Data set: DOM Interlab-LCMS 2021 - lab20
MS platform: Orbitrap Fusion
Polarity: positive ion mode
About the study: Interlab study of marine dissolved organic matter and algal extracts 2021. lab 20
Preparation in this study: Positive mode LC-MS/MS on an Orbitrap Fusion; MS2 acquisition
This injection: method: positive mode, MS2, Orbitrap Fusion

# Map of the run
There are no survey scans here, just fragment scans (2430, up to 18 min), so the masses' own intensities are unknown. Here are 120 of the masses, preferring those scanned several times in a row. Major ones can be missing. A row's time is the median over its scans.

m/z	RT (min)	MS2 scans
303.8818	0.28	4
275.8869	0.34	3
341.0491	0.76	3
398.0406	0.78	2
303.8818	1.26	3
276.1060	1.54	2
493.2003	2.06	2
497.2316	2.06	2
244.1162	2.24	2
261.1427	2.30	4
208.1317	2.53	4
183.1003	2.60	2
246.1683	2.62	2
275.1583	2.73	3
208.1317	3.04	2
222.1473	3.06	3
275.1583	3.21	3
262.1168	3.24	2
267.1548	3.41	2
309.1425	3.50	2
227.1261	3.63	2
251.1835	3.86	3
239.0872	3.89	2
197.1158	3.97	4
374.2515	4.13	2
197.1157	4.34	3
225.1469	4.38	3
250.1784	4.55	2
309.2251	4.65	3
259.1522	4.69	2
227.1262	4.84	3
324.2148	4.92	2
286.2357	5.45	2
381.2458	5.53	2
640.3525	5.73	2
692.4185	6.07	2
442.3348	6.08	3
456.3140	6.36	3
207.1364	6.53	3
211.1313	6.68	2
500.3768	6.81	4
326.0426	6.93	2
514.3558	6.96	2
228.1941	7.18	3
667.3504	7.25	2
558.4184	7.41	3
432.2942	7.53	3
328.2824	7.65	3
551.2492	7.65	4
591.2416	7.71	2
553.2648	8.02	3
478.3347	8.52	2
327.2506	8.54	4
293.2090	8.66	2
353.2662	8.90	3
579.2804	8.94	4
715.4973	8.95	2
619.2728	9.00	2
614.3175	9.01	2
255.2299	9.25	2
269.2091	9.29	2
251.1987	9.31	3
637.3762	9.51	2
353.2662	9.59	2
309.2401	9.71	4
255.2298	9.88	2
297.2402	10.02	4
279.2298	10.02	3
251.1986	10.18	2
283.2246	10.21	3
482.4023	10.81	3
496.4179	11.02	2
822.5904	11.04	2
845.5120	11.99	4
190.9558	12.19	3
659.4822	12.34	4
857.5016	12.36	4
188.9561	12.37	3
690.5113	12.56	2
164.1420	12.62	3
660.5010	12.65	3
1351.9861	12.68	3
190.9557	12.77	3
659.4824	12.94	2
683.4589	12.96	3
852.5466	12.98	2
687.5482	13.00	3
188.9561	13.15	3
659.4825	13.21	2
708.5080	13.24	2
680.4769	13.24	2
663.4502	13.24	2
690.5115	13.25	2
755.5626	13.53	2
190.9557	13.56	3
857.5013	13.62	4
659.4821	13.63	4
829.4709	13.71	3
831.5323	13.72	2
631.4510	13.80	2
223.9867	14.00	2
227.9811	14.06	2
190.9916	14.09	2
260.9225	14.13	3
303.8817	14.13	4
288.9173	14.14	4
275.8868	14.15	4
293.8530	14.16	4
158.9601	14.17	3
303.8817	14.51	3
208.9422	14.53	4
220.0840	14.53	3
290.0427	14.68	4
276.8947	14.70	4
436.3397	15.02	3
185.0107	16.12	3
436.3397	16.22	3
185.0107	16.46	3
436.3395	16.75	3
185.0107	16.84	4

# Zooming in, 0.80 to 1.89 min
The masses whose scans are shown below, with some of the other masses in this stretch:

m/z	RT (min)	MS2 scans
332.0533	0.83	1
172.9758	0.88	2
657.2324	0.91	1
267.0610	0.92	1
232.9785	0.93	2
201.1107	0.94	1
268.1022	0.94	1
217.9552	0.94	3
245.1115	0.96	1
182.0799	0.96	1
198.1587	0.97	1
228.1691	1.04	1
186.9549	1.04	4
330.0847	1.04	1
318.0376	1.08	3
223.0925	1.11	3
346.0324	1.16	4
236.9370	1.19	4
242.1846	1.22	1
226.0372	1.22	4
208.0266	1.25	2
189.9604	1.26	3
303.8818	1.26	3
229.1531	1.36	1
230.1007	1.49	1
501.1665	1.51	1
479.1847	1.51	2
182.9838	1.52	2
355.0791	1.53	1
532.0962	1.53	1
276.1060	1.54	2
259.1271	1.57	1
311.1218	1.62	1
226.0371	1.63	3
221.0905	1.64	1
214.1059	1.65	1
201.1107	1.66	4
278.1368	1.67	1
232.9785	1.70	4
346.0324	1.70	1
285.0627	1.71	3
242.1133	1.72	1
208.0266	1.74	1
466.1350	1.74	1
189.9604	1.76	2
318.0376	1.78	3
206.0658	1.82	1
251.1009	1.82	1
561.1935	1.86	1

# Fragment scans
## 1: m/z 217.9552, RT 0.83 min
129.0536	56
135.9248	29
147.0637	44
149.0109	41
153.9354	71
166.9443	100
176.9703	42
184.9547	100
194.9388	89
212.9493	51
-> Likely inorganic or metal-containing ion.

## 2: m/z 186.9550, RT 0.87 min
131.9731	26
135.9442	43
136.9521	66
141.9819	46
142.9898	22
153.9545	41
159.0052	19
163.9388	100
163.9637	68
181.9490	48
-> Likely inorganic or metal-containing ion.

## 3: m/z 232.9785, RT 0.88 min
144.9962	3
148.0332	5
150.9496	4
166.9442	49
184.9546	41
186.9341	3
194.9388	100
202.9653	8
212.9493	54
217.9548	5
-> Likely inorganic or metal-containing ion.

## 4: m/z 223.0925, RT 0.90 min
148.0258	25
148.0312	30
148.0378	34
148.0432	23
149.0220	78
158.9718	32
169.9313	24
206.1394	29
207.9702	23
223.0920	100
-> Ion formula C10H16NaO4+; adduct and structure open. Another ion of the same compound would help confirm this. Much of the strong signal is not assigned to this ion.

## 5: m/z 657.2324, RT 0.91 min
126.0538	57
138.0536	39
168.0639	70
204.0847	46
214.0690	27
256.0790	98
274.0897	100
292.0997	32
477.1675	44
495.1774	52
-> Ion formula C25H41N2O18+; adduct and structure open. Class: Organooxygen compounds.
Assigned peaks: 126.0538 C6H8NO2+; 138.0536 C7H8NO2+; 168.0639 C8H10NO3+; 204.0847 C8H14NO5+; 214.0690 C9H12NO5+; 256.0790 C11H14NO6+; 274.0897 C11H16NO7+; 292.0997 C11H18NO8+; 477.1675 C19H29N2O12+; 495.1774 C19H31N2O13+

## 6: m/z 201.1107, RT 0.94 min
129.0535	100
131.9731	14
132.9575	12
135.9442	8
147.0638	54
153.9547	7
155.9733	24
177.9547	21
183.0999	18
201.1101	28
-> C10H17O4+; most likely C10H16O4 as [M+H]+. No structure assigned.
Assigned peaks: 129.0535 C6H9O3+ (C4H8O lost); 147.0638 C6H11O4+ (C4H6 lost); 183.0999 C10H15O3+ (H2O lost); 201.1101 C10H17O4+ (precursor)

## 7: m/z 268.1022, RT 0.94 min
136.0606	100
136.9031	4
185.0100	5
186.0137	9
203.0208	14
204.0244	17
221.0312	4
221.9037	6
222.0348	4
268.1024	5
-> Neutral losses: C5H8O4 to 136.0606. Low-mass fragments fit 136.0606 C5H6N5+. Often a marker: 136.0606 (protonated adenine); isomers are possible. No formula scored well. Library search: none.

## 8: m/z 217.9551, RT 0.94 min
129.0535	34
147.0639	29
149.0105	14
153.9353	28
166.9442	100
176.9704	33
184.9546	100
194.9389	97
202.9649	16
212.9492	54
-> Likely inorganic or metal-containing ion.

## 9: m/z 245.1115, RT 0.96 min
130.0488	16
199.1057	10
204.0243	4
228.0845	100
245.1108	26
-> C10H17N2O5+; most likely C10H16N2O5 as [M+H]+. No structure assigned. Class: Carboxylic acids and derivatives.
Assigned peaks: 130.0488 C5H8NO3+; 199.1057 C9H15N2O3+ (CH2O2 lost); 228.0845 C10H14NO5+ (NH3 lost); 245.1108 C10H17N2O5+ (precursor)
Chance of each structure for C10H16N2O5 [M+H]+: NC(=O)CCC(C(=O)O)N1CCCC1C(=O)O (in silico) (0.17); something else (0.83)

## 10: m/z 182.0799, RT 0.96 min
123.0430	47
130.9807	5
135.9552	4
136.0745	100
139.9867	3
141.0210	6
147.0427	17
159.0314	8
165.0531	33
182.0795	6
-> Tyrosine, NC(Cc1ccc(O)cc1)C(=O)O; C9H11NO3, [M+H]+. No standard was run. Class: Carboxylic acids and derivatives.
Assigned peaks: 123.0430 C7H7O2+ (C2H5NO lost); 136.0745 C8H10NO+ tyrosine immonium; 147.0427 C9H7O2+ (H2O + NH3 lost); 165.0531 C9H9O3+ (NH3 lost); 182.0795 C9H12NO3+ (precursor)
Chance of each structure for C9H11NO3 [M+H]+: Tyrosine, NC(Cc1ccc(O)cc1)C(=O)O (0.91); something else (0.09)

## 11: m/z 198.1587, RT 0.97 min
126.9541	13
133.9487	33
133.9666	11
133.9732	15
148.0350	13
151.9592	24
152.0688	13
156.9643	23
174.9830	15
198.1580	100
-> No formula scored well. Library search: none.

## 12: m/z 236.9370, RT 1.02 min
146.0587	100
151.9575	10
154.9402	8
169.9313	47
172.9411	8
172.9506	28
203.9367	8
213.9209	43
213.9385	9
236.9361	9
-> Likely inorganic or metal-containing ion.

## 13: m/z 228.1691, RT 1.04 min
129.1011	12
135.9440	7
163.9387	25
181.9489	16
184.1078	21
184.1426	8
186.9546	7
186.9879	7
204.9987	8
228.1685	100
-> Low-mass fragments fit 129.1011 C6H13N2O+. No formula scored well. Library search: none.

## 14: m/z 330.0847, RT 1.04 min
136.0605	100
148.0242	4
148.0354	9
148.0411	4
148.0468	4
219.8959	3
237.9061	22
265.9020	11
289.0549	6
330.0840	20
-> Low-mass fragments fit 136.0605 C5H6N5+. Often a marker: 136.0605 (protonated adenine); isomers are possible. Candidate ion formulas, none certain: C11H16N5O5S+ 0.15. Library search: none.

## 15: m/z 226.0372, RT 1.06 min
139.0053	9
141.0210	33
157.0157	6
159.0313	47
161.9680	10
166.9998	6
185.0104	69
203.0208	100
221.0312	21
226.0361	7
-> Probably not a sample metabolite as such: calcium adduct ion, CaC8H12NO4+.

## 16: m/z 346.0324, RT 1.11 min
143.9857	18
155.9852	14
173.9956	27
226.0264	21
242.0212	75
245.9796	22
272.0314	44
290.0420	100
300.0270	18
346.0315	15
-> Probably not a sample metabolite as such: iron adduct ion, FeC12H18O8+.

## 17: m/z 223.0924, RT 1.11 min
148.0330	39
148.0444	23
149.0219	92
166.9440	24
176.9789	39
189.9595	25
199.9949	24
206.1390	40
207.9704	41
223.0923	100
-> No formula scored well. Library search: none.

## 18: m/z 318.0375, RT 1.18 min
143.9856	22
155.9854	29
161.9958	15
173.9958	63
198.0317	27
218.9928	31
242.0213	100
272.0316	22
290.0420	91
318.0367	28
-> Probably not a sample metabolite as such: iron adduct ion, FeC11H18O7+.

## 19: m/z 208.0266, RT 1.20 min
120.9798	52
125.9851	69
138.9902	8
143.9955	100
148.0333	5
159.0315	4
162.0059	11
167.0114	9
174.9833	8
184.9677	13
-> Probably not a sample metabolite as such: calcium adduct ion, CaC8H10NO3+.

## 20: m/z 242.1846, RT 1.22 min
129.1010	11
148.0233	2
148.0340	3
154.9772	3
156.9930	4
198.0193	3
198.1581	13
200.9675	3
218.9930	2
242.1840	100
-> Low-mass fragments fit 129.1010 C6H13N2O+. No formula scored well. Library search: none.

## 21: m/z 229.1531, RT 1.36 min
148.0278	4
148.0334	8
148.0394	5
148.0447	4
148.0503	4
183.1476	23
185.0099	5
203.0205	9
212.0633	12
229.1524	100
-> Ion formula probably C11H21N2O3+. The call may need more than this one scan.

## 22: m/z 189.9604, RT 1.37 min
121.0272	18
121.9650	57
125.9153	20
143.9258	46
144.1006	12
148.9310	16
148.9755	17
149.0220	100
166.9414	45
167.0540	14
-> Likely inorganic or metal-containing ion.

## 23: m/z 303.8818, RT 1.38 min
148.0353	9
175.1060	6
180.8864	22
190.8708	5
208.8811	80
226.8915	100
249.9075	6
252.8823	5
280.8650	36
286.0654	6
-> Likely inorganic or metal-containing ion.

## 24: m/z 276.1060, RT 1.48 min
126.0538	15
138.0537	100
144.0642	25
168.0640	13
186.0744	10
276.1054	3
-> Likely N-Acetylmuramic Acid, CC(=O)NC1C(O)OC(CO)C(O)C1OC(C)C(=O)O (C11H19NO8, [M+H-H2O]+). Class: Organooxygen compounds.
Assigned peaks: 126.0538 C6H8NO2+; 138.0537 C7H8NO2+; 144.0642 C6H10NO3+; 168.0640 C8H10NO3+; 186.0744 C8H12NO4+ (C3H6O3 lost); 276.1054 C11H18NO7+ (precursor)
Chance of each structure: N-Acetylmuramic Acid, CC(=O)NC1C(O)OC(CO)C(O)C1OC(C)C(=O)O as [M+H-H2O]+ (0.76); CC(O)=NC1C2OCC(O2)C(O)C1OC(C)C(=O)O as [M+H]+ (0.13); something else (0.11)

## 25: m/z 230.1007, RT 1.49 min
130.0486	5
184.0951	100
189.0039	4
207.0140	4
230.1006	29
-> Ion formula C10H16NO5+; adduct and structure open. Class: Carboxylic acids and derivatives.
Assigned peaks: 130.0486 C5H8NO3+; 184.0951 C9H14NO3+ (CH2O2 lost); 230.1006 C10H16NO5+ (precursor)
Chance of each structure for C10H15NO5 [M+H]+: 2-(2-methylbut-2-enoylamino)pentanedioic acid, CC=C(C)C(=O)NC(CCC(=O)O)C(=O)O (0.08); CC(C)C(C(=O)O)N1C(=O)CCC1C(=O)O (in silico) (0.07); CC(C)C(C(=O)O)N1CC(C(=O)O)CC1=O (0.06); something else (0.79)

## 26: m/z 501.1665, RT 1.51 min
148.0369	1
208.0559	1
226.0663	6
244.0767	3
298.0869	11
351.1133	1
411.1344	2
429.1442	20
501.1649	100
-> Likely (NAG)(anNAM)-None, CC(=O)NC1C(OC2C3COC(O3)C(NC(C)=O)C2OC(C)C(=O)O)OC(CO)C(O)C1O (C19H30N2O12, [M+Na]+).
Assigned peaks: 208.0559 C8H11NNaO4+; 226.0663 C8H13NNaO5+; 244.0767 C8H15NNaO6+; 298.0869 C11H17NNaO7+; 351.1133 C14H20N2NaO7+; 411.1344 C16H24N2NaO9+ (C3H6O3 lost); 429.1442 C16H26N2NaO10+ (C3H4O2 lost); 501.1649 C19H30N2NaO12+ (precursor)
Chance of each structure for C19H30N2O12 [M+Na]+: (NAG)(anNAM)-None, CC(=O)NC1C(OC2C3COC(O3)C(NC(C)=O)C2OC(C)C(=O)O)OC(CO)C(O)C1O (0.77); something else (0.23)

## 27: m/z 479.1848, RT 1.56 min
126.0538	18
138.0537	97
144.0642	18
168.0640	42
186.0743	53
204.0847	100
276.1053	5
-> Comes out with scan 26, and the two masses fit one molecule, C19H30N2O12, as [M+Na]+ there and [M+H]+ here. Without that clue: [M+H-H2O]+ of C19H32N2O13; probably (NAG)(NAM)-None, CC(=O)NC1C(OC2C(CO)OC(O)C(NC(C)=O)C2OC(C)C(=O)O)OC(CO)C(O)C1O or a near isomer. Class: Organooxygen compounds.
Assigned peaks: 126.0538 C6H8NO2+; 138.0537 C7H8NO2+; 144.0642 C6H10NO3+; 168.0640 C8H10NO3+; 186.0743 C8H12NO4+; 204.0847 C8H14NO5+; 276.1053 C11H18NO7+
Chance of each structure: (NAG)(NAM)-None, CC(=O)NC1C(OC2C(CO)OC(O)C(NC(C)=O)C2OC(C)C(=O)O)OC(CO)C(O)C1O as [M+H-H2O]+ (0.39); (NAG)(anNAM)-None, CC(=O)NC1C(OC2C3COC(O3)C(NC(C)=O)C2OC(C)C(=O)O)OC(CO)C(O)C1O as [M+H]+ (0.07); beta-MurNAc-(1->4)-GlcpNAc, CC(=O)NC1C(O)OC(CO)C(OC2OC(CO)C(O)C(OC(C)C(=O)O)C2NC(C)=O)C1O as [M+H-H2O]+ (0.07); CC(=O)NC1C(OC(=O)C(C)OC2C(O)C(CO)OC(O)C2NC(C)=O)OC(CO)C(O)C1O as [M+H-H2O]+ (0.03); something else (0.44)

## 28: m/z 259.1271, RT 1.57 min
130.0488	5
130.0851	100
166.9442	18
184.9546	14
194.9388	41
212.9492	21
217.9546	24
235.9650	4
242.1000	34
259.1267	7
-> C11H19N2O5+; most likely C11H18N2O5 as [M+H]+. No structure assigned. Class: Carboxylic acids and derivatives.
Assigned peaks: 130.0488 C5H8NO3+; 130.0851 C6H12NO2+; 242.1000 C11H16NO5+ (NH3 lost); 259.1267 C11H19N2O5+ (precursor)

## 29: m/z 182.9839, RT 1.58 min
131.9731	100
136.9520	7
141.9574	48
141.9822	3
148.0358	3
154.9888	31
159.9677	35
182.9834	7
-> Likely inorganic or metal-containing ion.

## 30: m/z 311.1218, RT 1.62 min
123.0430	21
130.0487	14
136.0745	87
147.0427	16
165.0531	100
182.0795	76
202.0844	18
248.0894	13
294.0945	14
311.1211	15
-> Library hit: Glutamyltyrosine; C14H18N2O6; [M+H]+; NC(CCC(O)=NC(Cc1ccc(O)cc1)C(=O)O)C(=O)O. Compound class: Carboxylic acids and derivatives.
Assigned peaks: 123.0430 C7H7O2+; 130.0487 C5H8NO3+; 136.0745 C8H10NO+ tyrosine immonium; 147.0427 C9H7O2+; 165.0531 C9H9O3+ (piece *C(Cc1ccc(O)cc1)C(=O)O); 182.0795 C9H12NO3+; 202.0844 C12H12NO2+; 248.0894 C13H14NO4+ (CH5NO2 lost); 294.0945 C14H16NO6+ (NH3 lost); 311.1211 C14H19N2O6+ (precursor)

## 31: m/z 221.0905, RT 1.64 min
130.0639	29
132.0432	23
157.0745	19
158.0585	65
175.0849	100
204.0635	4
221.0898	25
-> [M+H]+ of C11H12N2O3; best candidate, uncertain: Oxindolylalanine, NC(CC1C(=O)Nc2ccccc21)C(=O)O. Class: Indoles and derivatives.
Assigned peaks: 130.0639 C9H8N+ (C2H5NO3 lost); 132.0432 C8H6NO+ (C3H7NO2 lost); 157.0745 C10H9N2+ (CH2O2 + H2O lost); 158.0585 C10H8NO+ (CH5NO2 lost); 175.0849 C10H11N2O+ (CH2O2 lost); 221.0898 C11H13N2O3+ (precursor)
Chance of each structure for C11H12N2O3 [M+H]+: Oxindolylalanine, NC(CC1C(=O)Nc2ccccc21)C(=O)O (0.64); O=C(O)C1CC2c3ccccc3NOC2N1 (0.04); 2-(3-amino-2-oxo-3,4-dihydro-1H-quinolin-4-yl)acetic acid, NC1C(=O)Nc2ccccc2C1CC(=O)O (0.04); O=C(O)C1CC2(O)c3ccccc3NC2N1 (0.03); something else (0.25)

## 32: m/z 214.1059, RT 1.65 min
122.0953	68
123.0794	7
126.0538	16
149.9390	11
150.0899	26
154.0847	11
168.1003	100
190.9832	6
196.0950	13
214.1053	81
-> C10H15NO4, seen as [M+H]+. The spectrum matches kainic acid, C=C(C)C1CNC(C(=O)O)C1CC(=O)O (MSI level 2). Class: Organic acids and derivatives > Carboxylic acids and derivatives.
Assigned peaks: 122.0953 C8H12N+ (C2H4O4 lost); 123.0794 C8H11O+ (C2H5NO3 lost); 126.0538 C6H8NO2+ (C4H8O2 lost); 150.0899 C9H12NO+ (CH2O2 + H2O lost); 154.0847 C8H12NO2+ (piece *C1C(C(=C)C)CNC1C(=O)O); 168.1003 C9H14NO2+ (CH2O2 lost); 196.0950 C10H14NO3+ (H2O lost); 214.1053 C10H16NO4+ (precursor)

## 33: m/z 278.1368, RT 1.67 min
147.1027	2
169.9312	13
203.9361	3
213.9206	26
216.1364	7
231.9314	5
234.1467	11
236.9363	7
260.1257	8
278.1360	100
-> Ion formula probably C15H20NO4+. Another ion of the same compound would help confirm this.

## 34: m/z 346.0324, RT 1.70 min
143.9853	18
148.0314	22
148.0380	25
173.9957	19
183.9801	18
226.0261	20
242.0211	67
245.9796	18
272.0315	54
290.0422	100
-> Probably not a sample metabolite as such: iron adduct ion, FeC12H18O8+.

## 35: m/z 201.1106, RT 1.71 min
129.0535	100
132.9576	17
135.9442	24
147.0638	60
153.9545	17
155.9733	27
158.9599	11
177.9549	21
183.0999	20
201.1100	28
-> C10H17O4+; most likely C10H16O4 as [M+H]+. No structure assigned.
Assigned peaks: 129.0535 C6H9O3+ (C4H8O lost); 147.0638 C6H11O4+ (C4H6 lost); 183.0999 C10H15O3+ (H2O lost); 201.1100 C10H17O4+ (precursor)

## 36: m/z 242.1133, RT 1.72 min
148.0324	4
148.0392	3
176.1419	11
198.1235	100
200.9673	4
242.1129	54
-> Ion formula probably C13H17NNaO2+.
Assigned peaks: 198.1235 C12H17NNa+ (CO2 lost); 242.1129 C13H17NNaO2+ (precursor)

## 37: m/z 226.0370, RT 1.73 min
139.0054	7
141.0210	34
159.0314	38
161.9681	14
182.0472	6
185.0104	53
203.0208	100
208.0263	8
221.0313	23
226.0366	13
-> Probably not a sample metabolite as such: calcium adduct ion, CaC8H12NO4+.

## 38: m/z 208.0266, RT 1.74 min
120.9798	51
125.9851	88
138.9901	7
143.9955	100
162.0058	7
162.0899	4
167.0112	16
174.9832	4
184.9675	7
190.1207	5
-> Probably not a sample metabolite as such: calcium adduct ion, CaC8H10NO3+.

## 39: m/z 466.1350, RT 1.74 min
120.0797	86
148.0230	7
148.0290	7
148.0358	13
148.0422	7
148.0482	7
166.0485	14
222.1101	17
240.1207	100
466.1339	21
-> Ion formula probably C18H28NO11S+.
Assigned peaks: 120.0797 C8H10N+; 148.0230 C4H6NO5+; 148.0422 C5H10NO2S+; 166.0485 C8H8NO3+; 222.1101 C12H16NO3+; 240.1207 C12H18NO4+; 466.1339 C18H28NO11S+ (precursor)
Chance of each structure for C18H27NO11S [M+H]+: NC(Cc1ccccc1)C(=O)OCC(O)COC1OC(CS(=O)(=O)O)C(O)C(O)C1O (in silico) (0.14); something else (0.86)

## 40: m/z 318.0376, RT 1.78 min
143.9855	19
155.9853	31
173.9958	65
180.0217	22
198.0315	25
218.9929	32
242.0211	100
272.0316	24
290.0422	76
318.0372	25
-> Probably not a sample metabolite as such: iron adduct ion, FeC11H18O7+.

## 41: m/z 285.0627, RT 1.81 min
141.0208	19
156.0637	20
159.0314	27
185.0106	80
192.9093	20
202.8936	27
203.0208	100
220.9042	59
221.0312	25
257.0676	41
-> Likely metal adduct ion.

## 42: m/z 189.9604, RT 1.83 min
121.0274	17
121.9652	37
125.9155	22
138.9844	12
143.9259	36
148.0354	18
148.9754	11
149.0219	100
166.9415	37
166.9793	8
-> Likely inorganic or metal-containing ion.

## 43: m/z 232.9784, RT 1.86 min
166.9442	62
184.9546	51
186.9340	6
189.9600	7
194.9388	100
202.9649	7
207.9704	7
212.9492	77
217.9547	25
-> Likely inorganic or metal-containing ion.

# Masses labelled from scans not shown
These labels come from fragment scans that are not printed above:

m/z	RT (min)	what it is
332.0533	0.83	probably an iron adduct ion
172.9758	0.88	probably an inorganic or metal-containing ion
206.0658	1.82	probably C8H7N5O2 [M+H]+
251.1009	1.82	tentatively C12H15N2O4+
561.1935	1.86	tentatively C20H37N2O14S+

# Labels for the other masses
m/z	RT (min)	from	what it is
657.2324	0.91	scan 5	C25H41N2O18+
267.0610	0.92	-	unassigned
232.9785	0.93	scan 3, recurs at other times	probably an inorganic or metal-containing ion (perhaps background, or a peak's tail)
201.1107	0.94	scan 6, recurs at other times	probably C10H16O4 [M+H]+ (perhaps background, or a peak's tail)
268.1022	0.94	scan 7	unassigned
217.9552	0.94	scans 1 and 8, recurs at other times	probably an inorganic or metal-containing ion (perhaps background, or a peak's tail)
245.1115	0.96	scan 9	probably C10H16N2O5 [M+H]+
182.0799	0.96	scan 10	Tyrosine, C9H11NO3 [M+H]+
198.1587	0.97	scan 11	unassigned
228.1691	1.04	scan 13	unassigned
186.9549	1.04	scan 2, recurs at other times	probably an inorganic or metal-containing ion (perhaps background, or a peak's tail)
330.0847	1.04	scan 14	unassigned
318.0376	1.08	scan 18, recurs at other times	probably an iron adduct ion (perhaps background, or a peak's tail)
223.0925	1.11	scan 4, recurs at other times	probably C10H16NaO4+ (the spectrum may be mixed) (perhaps background, or a peak's tail)
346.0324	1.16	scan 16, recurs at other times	probably an iron adduct ion (perhaps background, or a peak's tail)
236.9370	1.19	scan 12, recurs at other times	probably an inorganic or metal-containing ion (perhaps background, or a peak's tail)
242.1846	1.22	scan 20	unassigned
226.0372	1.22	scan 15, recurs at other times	probably a calcium adduct ion (perhaps background, or a peak's tail)
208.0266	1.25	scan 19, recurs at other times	probably a calcium adduct ion (perhaps background, or a peak's tail)
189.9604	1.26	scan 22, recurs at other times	probably an inorganic or metal-containing ion (perhaps background, or a peak's tail)
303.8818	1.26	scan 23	probably an inorganic or metal-containing ion
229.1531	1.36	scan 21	tentatively C11H21N2O3+
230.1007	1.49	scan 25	C10H16NO5+
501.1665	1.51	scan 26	likely (NAG)(anNAM)-None, C19H30N2O12 [M+Na]+
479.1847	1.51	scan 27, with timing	likely (NAG)(NAM)-None or an isomer, C19H32N2O13 [M+H-H2O]+, though it may just be [M+H]+ of the molecule that gives 501.1665 (likely (NAG)(anNAM)-None)
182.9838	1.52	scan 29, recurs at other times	probably an inorganic or metal-containing ion (perhaps background, or a peak's tail)
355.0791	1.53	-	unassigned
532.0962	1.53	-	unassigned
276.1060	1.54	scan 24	likely N-Acetylmuramic Acid, C11H19NO8 [M+H-H2O]+
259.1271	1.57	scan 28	probably C11H18N2O5 [M+H]+
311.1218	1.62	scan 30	putatively Glutamyltyrosine, C14H18N2O6 [M+H]+
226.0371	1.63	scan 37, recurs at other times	probably a calcium adduct ion (perhaps background, or a peak's tail)
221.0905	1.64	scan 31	tentatively Oxindolylalanine, C11H12N2O3 [M+H]+
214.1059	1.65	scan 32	putatively kainic acid, C10H15NO4 [M+H]+
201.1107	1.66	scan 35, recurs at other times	probably C10H16O4 [M+H]+ (perhaps background, or a peak's tail)
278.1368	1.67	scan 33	tentatively C15H20NO4+
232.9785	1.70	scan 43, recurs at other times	probably an inorganic or metal-containing ion (perhaps background, or a peak's tail)
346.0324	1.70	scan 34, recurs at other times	probably an iron adduct ion (perhaps background, or a peak's tail)
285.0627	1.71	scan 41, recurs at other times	probably a metal adduct ion (perhaps background, or a peak's tail)
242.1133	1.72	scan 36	tentatively C13H17NNaO2+
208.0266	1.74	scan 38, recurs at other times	probably a calcium adduct ion (perhaps background, or a peak's tail)
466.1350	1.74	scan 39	tentatively C18H28NO11S+
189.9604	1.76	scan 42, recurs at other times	probably an inorganic or metal-containing ion (perhaps background, or a peak's tail)
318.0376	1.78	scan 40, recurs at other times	probably an iron adduct ion (perhaps background, or a peak's tail)